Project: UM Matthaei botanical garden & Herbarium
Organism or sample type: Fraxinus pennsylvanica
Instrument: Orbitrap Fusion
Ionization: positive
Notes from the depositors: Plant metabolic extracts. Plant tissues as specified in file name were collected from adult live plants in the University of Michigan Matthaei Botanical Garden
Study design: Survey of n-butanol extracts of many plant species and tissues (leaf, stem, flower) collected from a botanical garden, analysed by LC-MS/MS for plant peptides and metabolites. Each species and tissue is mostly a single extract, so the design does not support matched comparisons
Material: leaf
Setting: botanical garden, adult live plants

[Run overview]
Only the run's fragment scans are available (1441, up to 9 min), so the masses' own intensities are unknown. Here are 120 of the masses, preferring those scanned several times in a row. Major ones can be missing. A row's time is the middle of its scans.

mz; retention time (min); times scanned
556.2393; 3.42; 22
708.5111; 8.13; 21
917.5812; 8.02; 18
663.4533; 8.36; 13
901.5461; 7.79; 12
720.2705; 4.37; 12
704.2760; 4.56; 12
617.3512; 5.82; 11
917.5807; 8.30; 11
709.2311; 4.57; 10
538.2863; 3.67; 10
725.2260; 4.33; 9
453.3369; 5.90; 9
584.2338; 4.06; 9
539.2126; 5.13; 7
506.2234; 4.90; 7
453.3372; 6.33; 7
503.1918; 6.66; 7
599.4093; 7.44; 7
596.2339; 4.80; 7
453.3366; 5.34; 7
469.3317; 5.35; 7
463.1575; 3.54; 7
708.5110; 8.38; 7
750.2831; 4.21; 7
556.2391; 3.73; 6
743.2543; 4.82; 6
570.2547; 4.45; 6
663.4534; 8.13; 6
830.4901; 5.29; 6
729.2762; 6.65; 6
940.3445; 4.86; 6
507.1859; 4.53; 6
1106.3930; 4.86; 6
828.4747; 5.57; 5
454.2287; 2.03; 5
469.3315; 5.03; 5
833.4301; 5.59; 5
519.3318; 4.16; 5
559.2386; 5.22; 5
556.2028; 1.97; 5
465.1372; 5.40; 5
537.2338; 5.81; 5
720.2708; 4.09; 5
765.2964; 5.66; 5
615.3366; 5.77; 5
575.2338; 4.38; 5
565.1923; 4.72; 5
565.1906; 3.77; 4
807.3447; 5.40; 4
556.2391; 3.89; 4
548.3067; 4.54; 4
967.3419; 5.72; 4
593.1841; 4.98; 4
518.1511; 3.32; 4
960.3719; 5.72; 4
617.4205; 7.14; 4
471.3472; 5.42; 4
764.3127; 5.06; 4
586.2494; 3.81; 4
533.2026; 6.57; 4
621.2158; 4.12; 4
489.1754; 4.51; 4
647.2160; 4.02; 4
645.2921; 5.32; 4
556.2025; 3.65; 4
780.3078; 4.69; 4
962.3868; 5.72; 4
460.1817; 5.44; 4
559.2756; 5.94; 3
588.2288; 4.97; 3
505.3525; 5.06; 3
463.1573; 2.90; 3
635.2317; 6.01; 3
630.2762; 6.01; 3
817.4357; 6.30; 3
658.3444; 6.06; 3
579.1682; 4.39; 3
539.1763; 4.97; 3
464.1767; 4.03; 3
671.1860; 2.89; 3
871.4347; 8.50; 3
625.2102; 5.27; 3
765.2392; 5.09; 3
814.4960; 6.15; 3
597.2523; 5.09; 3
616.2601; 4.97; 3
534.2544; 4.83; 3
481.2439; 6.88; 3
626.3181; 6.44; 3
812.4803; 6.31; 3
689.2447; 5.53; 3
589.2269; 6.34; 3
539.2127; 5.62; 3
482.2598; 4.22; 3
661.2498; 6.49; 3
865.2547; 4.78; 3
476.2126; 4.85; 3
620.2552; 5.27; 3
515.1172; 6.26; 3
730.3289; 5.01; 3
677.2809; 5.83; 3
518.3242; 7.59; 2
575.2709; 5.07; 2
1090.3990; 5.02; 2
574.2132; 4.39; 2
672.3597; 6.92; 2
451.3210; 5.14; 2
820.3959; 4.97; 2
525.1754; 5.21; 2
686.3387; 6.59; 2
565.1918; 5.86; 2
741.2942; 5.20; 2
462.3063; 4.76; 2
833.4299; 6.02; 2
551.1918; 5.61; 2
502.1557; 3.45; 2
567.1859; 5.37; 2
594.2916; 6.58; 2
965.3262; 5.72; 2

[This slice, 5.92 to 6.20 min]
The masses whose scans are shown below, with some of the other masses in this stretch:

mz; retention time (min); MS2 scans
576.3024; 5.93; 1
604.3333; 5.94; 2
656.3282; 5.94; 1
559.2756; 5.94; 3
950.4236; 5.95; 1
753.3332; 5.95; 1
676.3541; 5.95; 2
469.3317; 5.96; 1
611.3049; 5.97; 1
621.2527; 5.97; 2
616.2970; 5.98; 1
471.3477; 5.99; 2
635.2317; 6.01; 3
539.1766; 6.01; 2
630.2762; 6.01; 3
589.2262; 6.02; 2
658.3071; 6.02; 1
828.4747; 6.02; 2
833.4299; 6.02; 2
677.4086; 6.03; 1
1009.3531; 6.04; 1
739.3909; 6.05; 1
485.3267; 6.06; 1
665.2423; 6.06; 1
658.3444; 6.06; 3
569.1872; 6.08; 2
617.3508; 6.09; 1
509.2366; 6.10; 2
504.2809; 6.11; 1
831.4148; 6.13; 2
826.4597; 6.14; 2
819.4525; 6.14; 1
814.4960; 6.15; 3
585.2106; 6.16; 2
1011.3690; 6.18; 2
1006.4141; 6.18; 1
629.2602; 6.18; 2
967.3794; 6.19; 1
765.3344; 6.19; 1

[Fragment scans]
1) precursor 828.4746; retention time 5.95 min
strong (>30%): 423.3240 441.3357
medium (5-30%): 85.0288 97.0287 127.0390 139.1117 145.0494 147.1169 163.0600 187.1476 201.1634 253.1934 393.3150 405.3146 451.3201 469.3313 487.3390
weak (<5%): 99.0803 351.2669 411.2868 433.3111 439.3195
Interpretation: Likely formula C42H66O15 ([M+NH4]+, ion C42H70NO15+). Confidence 0.97.
Fragment ions: 85.0288 C4H5O2+; 97.0287 C5H5O2+; 99.0803 C6H11O+; 127.0390 C6H7O3+; 139.1117 C9H15O+; 145.0494 C6H9O4+; 147.1169 C11H15+; 163.0600 C6H11O5+; 187.1476 C14H19+; 201.1634 C15H21+; 351.2669 C25H35O+; 393.3150 C28H41O+; 405.3146 C29H41O+; 423.3240 C29H43O2+; 433.3111 C30H41O2+; 439.3195 C29H43O3+; 441.3357 C29H45O3+; 451.3201 C30H43O3+; 469.3313 C30H45O4+

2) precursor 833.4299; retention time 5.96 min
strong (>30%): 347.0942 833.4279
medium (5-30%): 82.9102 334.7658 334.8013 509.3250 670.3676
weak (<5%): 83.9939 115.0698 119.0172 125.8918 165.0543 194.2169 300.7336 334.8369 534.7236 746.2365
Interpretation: Elutes with scan 1, and together they fit one molecule, C42H66O15, as [M+NH4]+ there and [M+Na]+ here. The ion is then C42H66NaO15+.
Fragment ions: 165.0543 C9H9O3+; 347.0942 C12H20NaO10+; 670.3676 C36H55NaO10+•; 833.4279 precursor
Possible structures for C42H66O15 [M+Na]+ (probability): C=C(C(=O)O)C1CCC2(C)C(CC=C3C4CC(C)(C)CCC4(C(=O)OC4OC(COC5OC(CO)C(O)C(O)C5O)C(O)C(O)C4O)CCC32C)C1(C)CCCO 11%; Rivaloside B, CC1(C)CCC2(C(=O)OC3OC(COC4OC(CO)C(O)C(O)C4O)C(O)C(O)C3O)CCC3(C)C(=CCC4C5(C)CC(O)C(O)C(C)(C)C5CCC43C)C2C1=O 6%; not listed 83%

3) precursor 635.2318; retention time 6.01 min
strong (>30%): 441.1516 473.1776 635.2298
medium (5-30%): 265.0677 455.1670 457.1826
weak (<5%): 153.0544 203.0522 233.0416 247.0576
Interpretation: Likely formula C29H40O14 ([M+Na]+, ion C29H40NaO14+). Confidence 0.98. Class: Prenol lipids.
Fragment ions: 203.0522 C6H12NaO6+; 233.0416 C10H10NaO5+; 265.0677 C11H14NaO6+; 441.1516 C22H26NaO8+; 455.1670 C23H28NaO8+; 457.1826 C23H30NaO8+; 473.1776 C23H30NaO9+; 635.2298 precursor

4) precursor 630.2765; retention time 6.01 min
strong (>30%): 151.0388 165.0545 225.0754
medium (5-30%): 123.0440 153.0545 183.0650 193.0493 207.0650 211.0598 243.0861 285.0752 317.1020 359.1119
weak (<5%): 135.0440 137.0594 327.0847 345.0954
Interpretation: Comes out with scan 3, and together they fit one molecule, C29H40O14, as [M+Na]+ there and [M+NH4]+ here. The ion is then C29H44NO14+.
Fragment ions: 123.0440 C7H7O2+; 151.0388 C8H7O3+; 153.0545 C8H9O3+; 165.0545 C9H9O3+; 183.0650 C9H11O4+; 193.0493 C10H9O4+; 207.0650 C11H11O4+; 211.0598 C10H11O5+; 225.0754 C11H13O5+; 243.0861 C11H15O6+; 285.0752 C16H13O5+; 317.1020 C17H17O6+

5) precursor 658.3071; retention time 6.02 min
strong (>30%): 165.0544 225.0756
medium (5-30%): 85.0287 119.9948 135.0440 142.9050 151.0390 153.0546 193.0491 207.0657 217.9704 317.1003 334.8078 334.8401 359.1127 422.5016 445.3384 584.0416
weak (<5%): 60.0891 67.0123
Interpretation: Tentative composition C31H48NO14+. Confidence 0.65.
Fragment ions: 85.0287 C4H5O2+; 135.0440 C8H7O2+; 151.0390 C8H7O3+; 153.0546 C8H9O3+; 165.0544 C9H9O3+; 193.0491 C10H9O4+; 207.0657 C11H11O4+; 225.0756 C11H13O5+; 317.1003 C17H17O6+; 359.1127 C19H19O7+

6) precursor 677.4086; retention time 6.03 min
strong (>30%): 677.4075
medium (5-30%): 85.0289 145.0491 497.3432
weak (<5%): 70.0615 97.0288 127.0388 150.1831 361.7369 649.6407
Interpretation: Precursor loses C6H12O6 to 497.3432. Low-mass fragments fit 127.0388 C6H7O3+, 97.0288 C5H5O2+, 85.0289 C4H5O2+. Tentative formulas, best first: C32H62NaO13+, score 0.45; C38H63O6P2+, score 0.29; C38H61O8S+, score 0.25.

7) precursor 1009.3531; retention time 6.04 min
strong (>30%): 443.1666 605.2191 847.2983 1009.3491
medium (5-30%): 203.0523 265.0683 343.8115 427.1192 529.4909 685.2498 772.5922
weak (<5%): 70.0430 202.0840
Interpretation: Precursor loses C6H10O5 to 847.2983, C12H20O10 to 685.2498.

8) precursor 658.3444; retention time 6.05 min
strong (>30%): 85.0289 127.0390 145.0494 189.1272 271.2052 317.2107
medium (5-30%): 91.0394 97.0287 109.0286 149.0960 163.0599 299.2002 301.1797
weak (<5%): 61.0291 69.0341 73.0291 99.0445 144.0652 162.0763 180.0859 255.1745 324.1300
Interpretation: Likely formula C32H48O13 ([M+NH4]+, ion C32H52NO13+). Confidence 0.99.
Fragment ions: 69.0341 C4H5O+; 85.0289 C4H5O2+; 91.0394 C3H7O3+; 97.0287 C5H5O2+; 99.0445 C5H7O2+; 109.0286 C6H5O2+; 127.0390 C6H7O3+; 145.0494 C6H9O4+; 149.0960 C10H13O+; 163.0599 C6H11O5+; 189.1272 C13H17O+; 271.2052 C19H27O+; 299.2002 C20H27O2+; 301.1797 C19H25O3+; 317.2107 C20H29O3+

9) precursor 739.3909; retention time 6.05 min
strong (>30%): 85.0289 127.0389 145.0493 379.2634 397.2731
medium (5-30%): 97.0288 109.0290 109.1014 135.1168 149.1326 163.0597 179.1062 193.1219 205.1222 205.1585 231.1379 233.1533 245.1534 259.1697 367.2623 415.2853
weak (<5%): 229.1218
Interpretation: Likely formula C38H58O14 ([M+H]+, ion C38H59O14+). Confidence 0.76.
Fragment ions: 85.0289 C4H5O2+; 97.0288 C5H5O2+; 109.0290 C6H5O2+; 109.1014 C8H13+; 127.0389 C6H7O3+; 135.1168 C10H15+; 145.0493 C6H9O4+; 149.1326 C11H17+; 163.0597 C6H11O5+; 179.1062 C11H15O2+; 193.1219 C12H17O2+; 205.1222 C13H17O2+; 205.1585 C14H21O+; 229.1218 C15H17O2+; 231.1379 C15H19O2+; 233.1533 C15H21O2+; 245.1534 C16H21O2+; 259.1697 C17H23O2+; 367.2623 C25H35O2+; 379.2634 C26H35O2+; 397.2731 C26H37O3+; 415.2853 C26H39O4+

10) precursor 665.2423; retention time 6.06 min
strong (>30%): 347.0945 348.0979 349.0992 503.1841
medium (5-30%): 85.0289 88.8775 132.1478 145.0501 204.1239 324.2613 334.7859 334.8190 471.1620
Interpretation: Tentative composition C30H42NaO15+. Confidence 0.70.
Fragment ions: 85.0289 C4H5O2+; 145.0501 C6H9O4+; 347.0945 C12H20NaO10+; 471.1620 C23H28NaO9+

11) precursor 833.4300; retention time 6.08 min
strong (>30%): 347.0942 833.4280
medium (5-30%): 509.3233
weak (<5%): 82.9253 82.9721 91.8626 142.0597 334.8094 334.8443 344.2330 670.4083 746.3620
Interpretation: Appears at about the same time as scan 1, and together they fit one molecule, C42H66O15, as [M+NH4]+ there and [M+Na]+ here. The ion is then C42H66NaO15+.
Fragment ions: 347.0942 C12H20NaO10+; 509.3233 C30H46NaO5+; 833.4280 precursor
Possible structures for C42H66O15 [M+Na]+ (probability): C=C(C(=O)O)C1CCC2(C)C(CC=C3C4CC(C)(C)CCC4(C(=O)OC4OC(COC5OC(CO)C(O)C(O)C5O)C(O)C(O)C4O)CCC32C)C1(C)CCCO 14%; Rivaloside B, CC1(C)CCC2(C(=O)OC3OC(COC4OC(CO)C(O)C(O)C4O)C(O)C(O)C3O)CCC3(C)C(=CCC4C5(C)CC(O)C(O)C(C)(C)C5CCC43C)C2C1=O 7%; not listed 79%

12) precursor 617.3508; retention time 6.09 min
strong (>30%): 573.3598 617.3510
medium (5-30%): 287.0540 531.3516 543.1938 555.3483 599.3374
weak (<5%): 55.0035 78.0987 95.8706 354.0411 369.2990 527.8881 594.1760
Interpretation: Likely formula C29H54O12 ([M+Na]+, ion C29H54NaO12+). Confidence 0.86.
Fragment ions: 555.3483 C28H52NaO9+ (CH2O3 lost); 573.3598 C28H54NaO10+ (CO2 lost); 599.3374 C29H52NaO11+ (H2O lost); 617.3510 precursor

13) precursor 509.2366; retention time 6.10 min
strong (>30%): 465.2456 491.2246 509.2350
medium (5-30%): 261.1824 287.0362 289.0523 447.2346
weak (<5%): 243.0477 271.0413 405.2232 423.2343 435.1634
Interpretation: Likely formula C24H38O10 ([M+Na]+, ion C24H38NaO10+). Confidence 0.97.
Fragment ions: 261.1824 C15H26NaO2+; 287.0362 C9H12NaO9+; 289.0523 C9H14NaO9+; 405.2232 C21H34NaO6+; 423.2343 C21H36NaO7+ (C3H2O3 lost); 447.2346 C23H36NaO7+ (CH2O3 lost); 465.2456 C23H38NaO8+ (CO2 lost); 491.2246 C24H36NaO9+ (H2O lost); 509.2350 precursor

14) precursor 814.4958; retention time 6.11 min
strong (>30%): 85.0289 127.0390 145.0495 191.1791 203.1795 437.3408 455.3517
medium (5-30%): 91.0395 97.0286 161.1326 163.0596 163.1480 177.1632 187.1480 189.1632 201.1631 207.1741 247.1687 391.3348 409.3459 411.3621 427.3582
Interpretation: Tentatively Caryocaroside II-1, CC1(C)CCC2(C(=O)O)CCC3(C)C(=CCC4C5(C)CCC(OC6OC(CO)C(O)C(OC7OC(CO)C(O)C(O)C7O)C6O)C(C)(CO)C5CCC43C)C2C1 or a related isomer (C42H68O14, [M+NH4]+). Confidence 0.52. Class: Prenol lipids.
Fragment ions: 85.0289 C4H5O2+; 91.0395 C3H7O3+; 97.0286 C5H5O2+; 127.0390 C6H7O3+; 145.0495 C6H9O4+; 161.1326 C12H17+; 163.0596 C6H11O5+; 163.1480 C12H19+; 177.1632 C13H21+; 187.1480 C14H19+; 189.1632 C14H21+; 191.1791 C14H23+; 201.1631 C15H21+; 203.1795 C15H23+; 207.1741 C14H23O+; 247.1687 C16H23O2+; 391.3348 C29H43+; 409.3459 C29H45O+; 411.3621 C29H47O+; 427.3582 C29H47O2+; 437.3408 C30H45O2+; 455.3517 C30H47O3+

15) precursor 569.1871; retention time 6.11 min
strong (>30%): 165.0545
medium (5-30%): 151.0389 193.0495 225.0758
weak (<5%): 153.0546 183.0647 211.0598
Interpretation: Composition C26H33O14+; not identified further. Confidence 0.97. Class: Prenol lipids.
Fragment ions: 151.0389 C8H7O3+; 165.0545 C9H9O3+; 193.0495 C10H9O4+; 225.0758 C11H13O5+

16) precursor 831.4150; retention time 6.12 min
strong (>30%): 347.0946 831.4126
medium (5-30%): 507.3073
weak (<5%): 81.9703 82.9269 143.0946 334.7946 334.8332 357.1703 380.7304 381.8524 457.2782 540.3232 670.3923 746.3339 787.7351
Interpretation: Tentative composition C42H64NaO15+. Confidence 0.85.
Fragment ions: 347.0946 C12H20NaO10+; 507.3073 C30H44NaO5+; 831.4126 precursor

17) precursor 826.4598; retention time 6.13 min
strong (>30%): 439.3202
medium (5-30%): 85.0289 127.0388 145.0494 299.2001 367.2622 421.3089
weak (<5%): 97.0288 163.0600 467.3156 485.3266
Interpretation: Likely formula C42H64O15 ([M+NH4]+, ion C42H68NO15+). Confidence 0.98.
Fragment ions: 85.0289 C4H5O2+; 127.0388 C6H7O3+; 145.0494 C6H9O4+; 299.2001 C20H27O2+; 367.2622 C25H35O2+; 421.3089 C29H41O2+; 439.3202 C29H43O3+

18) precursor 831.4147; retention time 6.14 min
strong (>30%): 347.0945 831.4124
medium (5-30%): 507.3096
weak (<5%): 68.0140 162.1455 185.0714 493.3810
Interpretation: Elutes with scan 17, and the two masses fit one molecule, C42H64O15, as [M+NH4]+ there and [M+Na]+ here. The ion is then C42H64NaO15+.
Fragment ions: 347.0945 C12H20NaO10+; 831.4124 precursor
Possible structures for C42H64O15 [M+Na]+ (probability): C=C(C)C1CCC2(C(=O)OC3OC(COC4OC(CO)C(O)C(O)C4O)C(O)C(O)C3O)CCC3(C)C(CC4OC(=O)CC(O)C5(C)C(C(=C)C)CCC3(C)C45)C12 17%; not listed 83%

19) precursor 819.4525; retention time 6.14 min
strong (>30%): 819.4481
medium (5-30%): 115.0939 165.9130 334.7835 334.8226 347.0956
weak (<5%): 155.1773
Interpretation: Elutes with scan 14, and together they fit one molecule, C42H68O14, as [M+NH4]+ there and [M+Na]+ here. The ion is then C42H68NaO14+.

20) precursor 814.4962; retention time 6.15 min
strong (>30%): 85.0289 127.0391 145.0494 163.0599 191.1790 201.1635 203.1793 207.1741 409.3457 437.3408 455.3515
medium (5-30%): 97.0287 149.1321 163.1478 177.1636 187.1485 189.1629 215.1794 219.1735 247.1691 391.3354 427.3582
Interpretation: Tentatively Caryocaroside II-1, CC1(C)CCC2(C(=O)O)CCC3(C)C(=CCC4C5(C)CCC(OC6OC(CO)C(O)C(OC7OC(CO)C(O)C(O)C7O)C6O)C(C)(CO)C5CCC43C)C2C1 or a related isomer (C42H68O14, [M+NH4]+). Confidence 0.52. Class: Prenol lipids.
Fragment ions: 85.0289 C4H5O2+; 97.0287 C5H5O2+; 127.0391 C6H7O3+; 145.0494 C6H9O4+; 149.1321 C11H17+; 163.0599 C6H11O5+; 163.1478 C12H19+; 177.1636 C13H21+; 187.1485 C14H19+; 189.1629 C14H21+; 191.1790 C14H23+; 201.1635 C15H21+; 203.1793 C15H23+; 207.1741 C14H23O+; 215.1794 C16H23+; 219.1735 C15H23O+; 247.1691 C16H23O2+; 391.3354 C29H43+; 409.3457 C29H45O+; 427.3582 C29H47O2+; 437.3408 C30H45O2+; 455.3515 C30H47O3+

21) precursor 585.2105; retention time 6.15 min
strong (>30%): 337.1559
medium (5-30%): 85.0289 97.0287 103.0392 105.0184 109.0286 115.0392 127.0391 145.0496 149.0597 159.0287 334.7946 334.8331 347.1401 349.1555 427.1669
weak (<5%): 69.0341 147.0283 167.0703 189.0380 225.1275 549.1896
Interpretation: Low-mass fragments fit 145.0496 C6H9O4+, 127.0391 C6H7O3+, 115.0392 C5H7O3+, 109.0286 C6H5O2+, 105.0184 C3H5O4+, 103.0392 C4H7O3+, 97.0287 C5H5O2+, 85.0289 C4H5O2+.

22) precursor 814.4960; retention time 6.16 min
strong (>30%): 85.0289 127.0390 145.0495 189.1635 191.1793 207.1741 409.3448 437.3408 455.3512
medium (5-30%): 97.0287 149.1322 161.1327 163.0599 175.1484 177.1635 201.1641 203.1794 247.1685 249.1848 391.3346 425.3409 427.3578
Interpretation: Tentatively Caryocaroside II-1, CC1(C)CCC2(C(=O)O)CCC3(C)C(=CCC4C5(C)CCC(OC6OC(CO)C(O)C(OC7OC(CO)C(O)C(O)C7O)C6O)C(C)(CO)C5CCC43C)C2C1 or a related isomer (C42H68O14, [M+NH4]+). Confidence 0.52.
Fragment ions: 85.0289 C4H5O2+; 97.0287 C5H5O2+; 127.0390 C6H7O3+; 145.0495 C6H9O4+; 149.1322 C11H17+; 161.1327 C12H17+; 163.0599 C6H11O5+; 175.1484 C13H19+; 177.1635 C13H21+; 189.1635 C14H21+; 191.1793 C14H23+; 201.1641 C15H21+; 203.1794 C15H23+; 207.1741 C14H23O+; 247.1685 C16H23O2+; 249.1848 C16H25O2+; 391.3346 C29H43+; 409.3448 C29H45O+; 425.3409 C29H45O2+; 427.3578 C29H47O2+; 437.3408 C30H45O2+; 455.3512 C30H47O3+

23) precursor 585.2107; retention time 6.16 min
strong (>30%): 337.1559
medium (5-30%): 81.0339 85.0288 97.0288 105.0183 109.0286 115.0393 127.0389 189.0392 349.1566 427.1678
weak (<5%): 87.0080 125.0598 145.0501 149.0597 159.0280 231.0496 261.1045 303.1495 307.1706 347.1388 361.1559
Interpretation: Low-mass fragments fit 127.0389 C6H7O3+, 115.0393 C5H7O3+, 109.0286 C6H5O2+, 105.0183 C3H5O4+, 97.0288 C5H5O2+, 85.0288 C4H5O2+, 81.0339 C5H5O+.

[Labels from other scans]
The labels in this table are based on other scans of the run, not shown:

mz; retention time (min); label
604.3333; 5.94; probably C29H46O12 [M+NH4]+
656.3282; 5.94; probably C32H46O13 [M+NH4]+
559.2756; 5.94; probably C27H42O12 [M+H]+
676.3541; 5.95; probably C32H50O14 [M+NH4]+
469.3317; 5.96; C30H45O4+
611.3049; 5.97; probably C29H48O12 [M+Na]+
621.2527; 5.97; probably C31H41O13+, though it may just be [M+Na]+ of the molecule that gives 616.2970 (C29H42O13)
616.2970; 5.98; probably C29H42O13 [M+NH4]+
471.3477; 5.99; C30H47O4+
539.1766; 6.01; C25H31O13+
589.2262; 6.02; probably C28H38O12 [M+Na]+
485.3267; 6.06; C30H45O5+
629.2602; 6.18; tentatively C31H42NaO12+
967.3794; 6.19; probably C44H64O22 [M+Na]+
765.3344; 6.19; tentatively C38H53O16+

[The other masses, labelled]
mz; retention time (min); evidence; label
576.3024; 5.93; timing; probably [M+NH4]+ of the molecule that gives 559.2756 (C27H42O12)
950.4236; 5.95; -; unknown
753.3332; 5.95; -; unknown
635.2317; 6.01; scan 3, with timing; probably [M+Na]+ of the molecule that gives 630.2762 (C29H40O14)
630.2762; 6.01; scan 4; probably C29H40O14 [M+NH4]+
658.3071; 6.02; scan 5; tentatively C31H48NO14+
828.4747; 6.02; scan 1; probably C42H66O15 [M+NH4]+
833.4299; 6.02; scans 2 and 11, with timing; probably [M+Na]+ of the molecule that gives 828.4747 (C42H66O15)
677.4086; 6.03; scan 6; unknown
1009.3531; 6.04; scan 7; unknown
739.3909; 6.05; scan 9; probably C38H58O14 [M+H]+
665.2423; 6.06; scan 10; tentatively C30H42NaO15+
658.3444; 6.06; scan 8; probably C32H48O13 [M+NH4]+
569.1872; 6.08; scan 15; C26H33O14+
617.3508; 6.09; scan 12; probably C29H54O12 [M+Na]+
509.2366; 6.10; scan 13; probably C24H38O10 [M+Na]+
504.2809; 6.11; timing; probably [M+NH4]+ of the molecule that gives 509.2366 (C24H38O10)
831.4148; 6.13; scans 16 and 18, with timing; probably [M+Na]+ of the molecule that gives 826.4597 (C42H64O15)
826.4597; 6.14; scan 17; probably C42H64O15 [M+NH4]+
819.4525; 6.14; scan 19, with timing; probably [M+Na]+ of the molecule that gives 814.4960 (tentatively Caryocaroside II-1 or an isomer)
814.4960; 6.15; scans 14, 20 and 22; tentatively Caryocaroside II-1 or an isomer, C42H68O14 [M+NH4]+
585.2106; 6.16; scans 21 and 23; unknown
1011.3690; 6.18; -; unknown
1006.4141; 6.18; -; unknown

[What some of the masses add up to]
- At 5.94 min, 2 masses probably come from one molecule, C27H42O12: 559.2756 [M+H]+ and 576.3024 [M+NH4]+.
- At 6.01 min, 2 masses probably come from one molecule, C29H40O14: 630.2762 [M+NH4]+ and 635.2317 [M+Na]+.
- At 6.02 min, 2 masses probably come from one molecule, C42H66O15: 828.4747 [M+NH4]+ and 833.4299 [M+Na]+.
- At 6.10 min, 2 masses probably come from one molecule, C24H38O10: 509.2366 [M+Na]+ and 504.2809 [M+NH4]+.
- At 6.14 min, 2 masses probably come from one molecule, C42H64O15: 826.4597 [M+NH4]+ and 831.4148 [M+Na]+.
- At 6.15 min, 2 masses probably come from one molecule, tentatively Caryocaroside II-1 or an isomer (C42H68O14): 814.4960 [M+NH4]+ and 819.4525 [M+Na]+.